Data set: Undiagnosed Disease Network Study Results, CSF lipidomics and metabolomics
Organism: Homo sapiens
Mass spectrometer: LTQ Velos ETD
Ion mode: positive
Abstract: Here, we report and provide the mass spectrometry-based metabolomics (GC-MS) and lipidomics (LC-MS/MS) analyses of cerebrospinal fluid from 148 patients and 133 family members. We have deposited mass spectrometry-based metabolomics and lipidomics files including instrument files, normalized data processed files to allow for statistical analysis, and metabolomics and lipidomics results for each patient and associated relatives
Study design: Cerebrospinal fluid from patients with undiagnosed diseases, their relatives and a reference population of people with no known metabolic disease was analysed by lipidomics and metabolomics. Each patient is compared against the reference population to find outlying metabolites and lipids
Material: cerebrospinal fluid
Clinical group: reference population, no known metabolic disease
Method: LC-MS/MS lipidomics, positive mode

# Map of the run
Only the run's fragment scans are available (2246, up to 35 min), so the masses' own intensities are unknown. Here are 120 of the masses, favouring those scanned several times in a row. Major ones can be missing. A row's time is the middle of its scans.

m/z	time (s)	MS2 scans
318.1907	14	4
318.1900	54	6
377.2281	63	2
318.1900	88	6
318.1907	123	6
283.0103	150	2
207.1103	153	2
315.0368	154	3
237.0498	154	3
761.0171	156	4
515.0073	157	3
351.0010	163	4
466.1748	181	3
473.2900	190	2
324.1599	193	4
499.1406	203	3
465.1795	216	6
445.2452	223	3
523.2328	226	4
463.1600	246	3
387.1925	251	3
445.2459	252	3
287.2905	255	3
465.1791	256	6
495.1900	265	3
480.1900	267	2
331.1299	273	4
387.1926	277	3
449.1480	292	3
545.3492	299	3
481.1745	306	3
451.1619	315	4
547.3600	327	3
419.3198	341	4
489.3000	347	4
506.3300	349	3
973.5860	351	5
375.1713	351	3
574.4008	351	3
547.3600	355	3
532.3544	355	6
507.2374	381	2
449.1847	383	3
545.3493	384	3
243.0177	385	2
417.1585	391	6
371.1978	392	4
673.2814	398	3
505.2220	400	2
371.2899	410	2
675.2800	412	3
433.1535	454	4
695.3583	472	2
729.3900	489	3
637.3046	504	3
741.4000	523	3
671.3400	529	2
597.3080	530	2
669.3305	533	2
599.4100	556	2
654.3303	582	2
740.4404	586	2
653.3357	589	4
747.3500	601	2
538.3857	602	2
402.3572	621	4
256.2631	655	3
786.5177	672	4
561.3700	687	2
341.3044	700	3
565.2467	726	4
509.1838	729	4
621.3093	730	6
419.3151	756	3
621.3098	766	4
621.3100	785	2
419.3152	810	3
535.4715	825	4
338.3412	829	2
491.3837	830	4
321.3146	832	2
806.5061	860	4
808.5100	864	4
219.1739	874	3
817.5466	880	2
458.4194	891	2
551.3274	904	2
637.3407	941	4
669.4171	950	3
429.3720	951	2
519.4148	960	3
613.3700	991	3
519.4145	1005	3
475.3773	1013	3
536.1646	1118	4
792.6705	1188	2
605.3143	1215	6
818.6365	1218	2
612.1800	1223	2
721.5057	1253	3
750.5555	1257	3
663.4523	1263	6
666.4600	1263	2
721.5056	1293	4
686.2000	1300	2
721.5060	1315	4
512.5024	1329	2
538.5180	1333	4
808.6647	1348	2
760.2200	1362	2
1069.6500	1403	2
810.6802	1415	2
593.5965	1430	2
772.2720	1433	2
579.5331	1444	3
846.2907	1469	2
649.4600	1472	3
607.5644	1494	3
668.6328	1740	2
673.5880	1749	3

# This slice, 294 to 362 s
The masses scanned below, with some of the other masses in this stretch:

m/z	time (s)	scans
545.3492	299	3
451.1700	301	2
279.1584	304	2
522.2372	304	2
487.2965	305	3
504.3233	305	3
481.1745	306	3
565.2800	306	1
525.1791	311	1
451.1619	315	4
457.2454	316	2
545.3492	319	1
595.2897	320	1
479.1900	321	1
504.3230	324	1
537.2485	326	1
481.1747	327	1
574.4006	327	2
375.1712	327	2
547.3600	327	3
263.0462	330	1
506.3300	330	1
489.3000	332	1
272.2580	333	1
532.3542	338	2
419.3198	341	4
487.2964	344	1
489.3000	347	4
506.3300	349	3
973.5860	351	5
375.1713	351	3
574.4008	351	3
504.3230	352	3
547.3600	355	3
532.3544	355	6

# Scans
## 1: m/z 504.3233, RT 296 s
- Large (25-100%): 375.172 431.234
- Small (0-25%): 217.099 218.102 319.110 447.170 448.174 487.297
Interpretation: Tentative composition C29H47NO4P+.
Peak assignments:
487.297 C29H44O4P+ (loss of NH3)
431.234 C25H36O4P+ (loss of C4H11N)
375.172 C21H28O4P+
319.110 C17H20O4P+
217.099 C10H18O3P+
Chance of each structure for C29H43O4P [M+NH4]+:
CC(C)(C)c1cc2c(c(C(C)(C)C)c1)OP(=O)(O)Oc1c(cc(C(C)(C)C)cc1C(C)(C)C)C2, p=0.47
something else, p=0.53

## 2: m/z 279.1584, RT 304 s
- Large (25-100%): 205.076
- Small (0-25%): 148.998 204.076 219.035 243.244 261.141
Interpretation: The ion is C16H23O4+. This scan alone may not settle the call. Much of the strong signal is not assigned to this ion.

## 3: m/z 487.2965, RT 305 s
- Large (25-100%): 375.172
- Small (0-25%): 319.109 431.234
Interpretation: [M+H]+ of C29H43O4P; best candidate, uncertain: CC(C)(C)c1cc2c(c(C(C)(C)C)c1)OP(=O)(O)Oc1c(cc(C(C)(C)C)cc1C(C)(C)C)C2.
Peak assignments:
431.234 C25H36O4P+ (loss of C4H8)
375.172 C21H28O4P+
319.109 C17H20O4P+
Chance of each structure for C29H43O4P [M+H]+:
CC(C)(C)c1cc2c(c(C(C)(C)C)c1)OP(=O)(O)Oc1c(cc(C(C)(C)C)cc1C(C)(C)C)C2, p=0.54
CC(C)(C)c1ccc2c(C(C)(C)C)c1Cc1c(C(C)(C)C)ccc(c1C(C)(C)C)OP(=O)(O)O2, p=0.04
COP1(=O)Oc2c(cc(C(C)(C)C)cc2C(C)(C)C)-c2cc(C(C)(C)C)cc(C(C)(C)C)c2O1, p=0.04
CC(C)(C)c1cc2c(c(C(C)(C)C)c1)Cc1c(cc(C(C)(C)C)cc1C(C)(C)C)OP(=O)(O)O2, p=0.04
something else, p=0.34

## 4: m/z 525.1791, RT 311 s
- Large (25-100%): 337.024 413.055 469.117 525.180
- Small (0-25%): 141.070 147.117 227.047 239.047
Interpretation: Tentative composition C25H35O8P2+.
Peak assignments:
525.180 precursor
469.117 C21H27O8P2+ (loss of C4H8)
413.055 C17H19O8P2+
337.024 C11H15O8P2+
147.117 C11H15+
Chance of each structure for C25H34O8P2 [M+H]+:
CC(C)(C)c1ccc(OP2(=O)OCC3(COP(=O)(Oc4ccccc4)OC3)CO2)c(C(C)(C)C)c1 (in silico), p=0.13
something else, p=0.87

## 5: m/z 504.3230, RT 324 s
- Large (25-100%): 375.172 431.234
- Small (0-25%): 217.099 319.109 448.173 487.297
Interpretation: Tentative composition C29H47NO4P+.
Peak assignments:
487.297 C29H44O4P+ (loss of NH3)
431.234 C25H36O4P+ (loss of C4H11N)
375.172 C21H28O4P+
319.109 C17H20O4P+
Chance of each structure for C29H43O4P [M+NH4]+:
CC(C)(C)c1cc2c(c(C(C)(C)C)c1)OP(=O)(O)Oc1c(cc(C(C)(C)C)cc1C(C)(C)C)C2, p=0.47
something else, p=0.53

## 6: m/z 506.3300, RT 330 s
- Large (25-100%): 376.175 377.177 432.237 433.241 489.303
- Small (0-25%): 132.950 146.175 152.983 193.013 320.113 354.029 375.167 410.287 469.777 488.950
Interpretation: Tentative composition C29H47NO4P+. The selected precursor is its M+2 isotope peak.

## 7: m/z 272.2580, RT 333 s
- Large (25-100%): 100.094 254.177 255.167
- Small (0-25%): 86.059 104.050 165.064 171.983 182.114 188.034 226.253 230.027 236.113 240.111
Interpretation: Tentative composition C16H34NO2+.

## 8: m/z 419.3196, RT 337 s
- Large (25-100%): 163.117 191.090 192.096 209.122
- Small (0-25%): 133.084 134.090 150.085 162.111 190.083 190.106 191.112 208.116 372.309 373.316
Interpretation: Tentative formulas, best first: C23H47O4S+ 0.33. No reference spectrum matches.

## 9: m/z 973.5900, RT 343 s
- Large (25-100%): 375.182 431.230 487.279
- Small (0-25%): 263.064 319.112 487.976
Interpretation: Tentative composition C58H87O8P2+. This scan alone may not settle the call.

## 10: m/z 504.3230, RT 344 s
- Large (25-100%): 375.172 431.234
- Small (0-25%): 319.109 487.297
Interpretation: [M+NH4]+ of C29H43O4P; best candidate, uncertain: CC(C)(C)c1cc2c(c(C(C)(C)C)c1)OP(=O)(O)Oc1c(cc(C(C)(C)C)cc1C(C)(C)C)C2.
Peak assignments:
487.297 C29H44O4P+ (loss of NH3)
431.234 C25H36O4P+ (loss of C4H11N)
375.172 C21H28O4P+
319.109 C17H20O4P+
Chance of each structure for C29H43O4P [M+NH4]+:
CC(C)(C)c1cc2c(c(C(C)(C)C)c1)OP(=O)(O)Oc1c(cc(C(C)(C)C)cc1C(C)(C)C)C2, p=0.62
something else, p=0.38

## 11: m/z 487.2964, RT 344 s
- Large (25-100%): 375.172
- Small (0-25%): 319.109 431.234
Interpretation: [M+H]+ of C29H43O4P; best candidate, uncertain: CC(C)(C)c1cc2c(c(C(C)(C)C)c1)OP(=O)(O)Oc1c(cc(C(C)(C)C)cc1C(C)(C)C)C2.
Peak assignments:
431.234 C25H36O4P+ (loss of C4H8)
375.172 C21H28O4P+
319.109 C17H20O4P+
Chance of each structure for C29H43O4P [M+H]+:
CC(C)(C)c1cc2c(c(C(C)(C)C)c1)OP(=O)(O)Oc1c(cc(C(C)(C)C)cc1C(C)(C)C)C2, p=0.54
CC(C)(C)c1ccc2c(C(C)(C)C)c1Cc1c(C(C)(C)C)ccc(c1C(C)(C)C)OP(=O)(O)O2, p=0.04
COP1(=O)Oc2c(cc(C(C)(C)C)cc2C(C)(C)C)-c2cc(C(C)(C)C)cc(C(C)(C)C)c2O1, p=0.04
CC(C)(C)c1cc2c(c(C(C)(C)C)c1)Cc1c(cc(C(C)(C)C)cc1C(C)(C)C)OP(=O)(O)O2, p=0.04
something else, p=0.34

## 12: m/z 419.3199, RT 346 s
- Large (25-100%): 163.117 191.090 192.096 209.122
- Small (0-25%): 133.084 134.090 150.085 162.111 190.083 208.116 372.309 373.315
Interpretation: Tentative formulas, best first: C23H47O4S+ 0.41. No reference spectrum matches.

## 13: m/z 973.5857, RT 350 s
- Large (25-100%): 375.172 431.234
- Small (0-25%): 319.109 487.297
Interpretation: Tentative composition C58H87O8P2+.

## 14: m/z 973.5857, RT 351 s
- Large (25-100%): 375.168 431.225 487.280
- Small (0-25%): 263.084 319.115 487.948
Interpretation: Tentative composition C58H87O8P2+. This scan alone may not settle the call.
Peak assignments:
375.168 C14H33O7P2+
319.115 C24H15O+

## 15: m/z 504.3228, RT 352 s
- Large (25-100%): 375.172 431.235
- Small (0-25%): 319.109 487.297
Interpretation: [M+NH4]+ of C29H43O4P; best candidate, uncertain: CC(C)(C)c1cc2c(c(C(C)(C)C)c1)OP(=O)(O)Oc1c(cc(C(C)(C)C)cc1C(C)(C)C)C2.
Peak assignments:
487.297 C29H44O4P+ (loss of NH3)
431.235 C25H36O4P+ (loss of C4H11N)
375.172 C21H28O4P+
319.109 C17H20O4P+
Chance of each structure for C29H43O4P [M+NH4]+:
CC(C)(C)c1cc2c(c(C(C)(C)C)c1)OP(=O)(O)Oc1c(cc(C(C)(C)C)cc1C(C)(C)C)C2, p=0.62
something else, p=0.38

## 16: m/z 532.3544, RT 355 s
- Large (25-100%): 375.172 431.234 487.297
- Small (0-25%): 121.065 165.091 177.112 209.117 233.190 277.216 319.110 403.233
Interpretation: Neutral losses: C2H7N to 487.297. Tentative formulas, best first: C33H46N3O3+ 0.12. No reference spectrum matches.

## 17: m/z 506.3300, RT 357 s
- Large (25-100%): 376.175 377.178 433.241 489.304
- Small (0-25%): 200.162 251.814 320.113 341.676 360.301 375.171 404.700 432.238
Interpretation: Tentative composition C29H47NO4P+. The selected precursor is its M+2 isotope peak.

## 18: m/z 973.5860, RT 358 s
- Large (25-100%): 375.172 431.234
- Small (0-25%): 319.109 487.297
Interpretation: Tentative composition C58H87O8P2+.

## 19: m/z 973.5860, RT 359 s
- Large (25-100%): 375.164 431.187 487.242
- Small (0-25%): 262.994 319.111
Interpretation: Tentative composition C58H87O8P2+. This scan alone may not settle the call.

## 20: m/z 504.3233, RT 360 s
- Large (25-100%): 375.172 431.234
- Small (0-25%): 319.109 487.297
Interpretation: [M+NH4]+ of C29H43O4P; best candidate, uncertain: CC(C)(C)c1cc2c(c(C(C)(C)C)c1)OP(=O)(O)Oc1c(cc(C(C)(C)C)cc1C(C)(C)C)C2.
Peak assignments:
487.297 C29H44O4P+ (loss of NH3)
431.234 C25H36O4P+ (loss of C4H11N)
375.172 C21H28O4P+
319.109 C17H20O4P+
Chance of each structure for C29H43O4P [M+NH4]+:
CC(C)(C)c1cc2c(c(C(C)(C)C)c1)OP(=O)(O)Oc1c(cc(C(C)(C)C)cc1C(C)(C)C)C2, p=0.62
something else, p=0.38

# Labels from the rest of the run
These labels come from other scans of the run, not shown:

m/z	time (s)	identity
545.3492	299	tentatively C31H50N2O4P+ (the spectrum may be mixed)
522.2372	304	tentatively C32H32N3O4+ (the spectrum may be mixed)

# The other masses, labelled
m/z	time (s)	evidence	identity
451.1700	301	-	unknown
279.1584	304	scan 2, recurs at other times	probably C16H23O4+ (the spectrum may be mixed) (perhaps background, or a peak's tail)
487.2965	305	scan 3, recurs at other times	tentatively CC(C)(C)c1cc2c(c(C(C)(C)C)c1)OP(=O)(O)Oc1c(cc(C(C)(C)C)cc1C(C)(C)C)C2, C29H43O4P [M+H]+, usually a lab contaminant (perhaps background, or a peak's tail)
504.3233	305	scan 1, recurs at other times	tentatively C29H47NO4P+ (perhaps background, or a peak's tail)
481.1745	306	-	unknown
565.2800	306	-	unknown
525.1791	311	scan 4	tentatively C25H35O8P2+
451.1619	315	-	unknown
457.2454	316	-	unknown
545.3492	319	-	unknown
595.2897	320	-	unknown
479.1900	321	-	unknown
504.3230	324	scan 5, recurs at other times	tentatively C29H47NO4P+ (perhaps background, or a peak's tail)
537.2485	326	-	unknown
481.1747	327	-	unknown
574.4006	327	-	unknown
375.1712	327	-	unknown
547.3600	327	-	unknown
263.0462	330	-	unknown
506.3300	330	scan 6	perhaps an isotope peak of C29H47NO4P+
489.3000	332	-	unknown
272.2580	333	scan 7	tentatively C16H34NO2+
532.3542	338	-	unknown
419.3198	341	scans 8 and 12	unknown
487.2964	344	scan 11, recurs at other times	tentatively CC(C)(C)c1cc2c(c(C(C)(C)C)c1)OP(=O)(O)Oc1c(cc(C(C)(C)C)cc1C(C)(C)C)C2, C29H43O4P [M+H]+, usually a lab contaminant (perhaps background, or a peak's tail)
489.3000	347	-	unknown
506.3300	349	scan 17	perhaps an isotope peak of C29H47NO4P+
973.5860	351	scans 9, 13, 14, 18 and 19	tentatively C58H87O8P2+
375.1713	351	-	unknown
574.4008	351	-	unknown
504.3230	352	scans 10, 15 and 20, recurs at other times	tentatively CC(C)(C)c1cc2c(c(C(C)(C)C)c1)OP(=O)(O)Oc1c(cc(C(C)(C)C)cc1C(C)(C)C)C2, C29H43O4P [M+NH4]+, usually a lab contaminant (perhaps background, or a peak's tail)
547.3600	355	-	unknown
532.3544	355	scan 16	unknown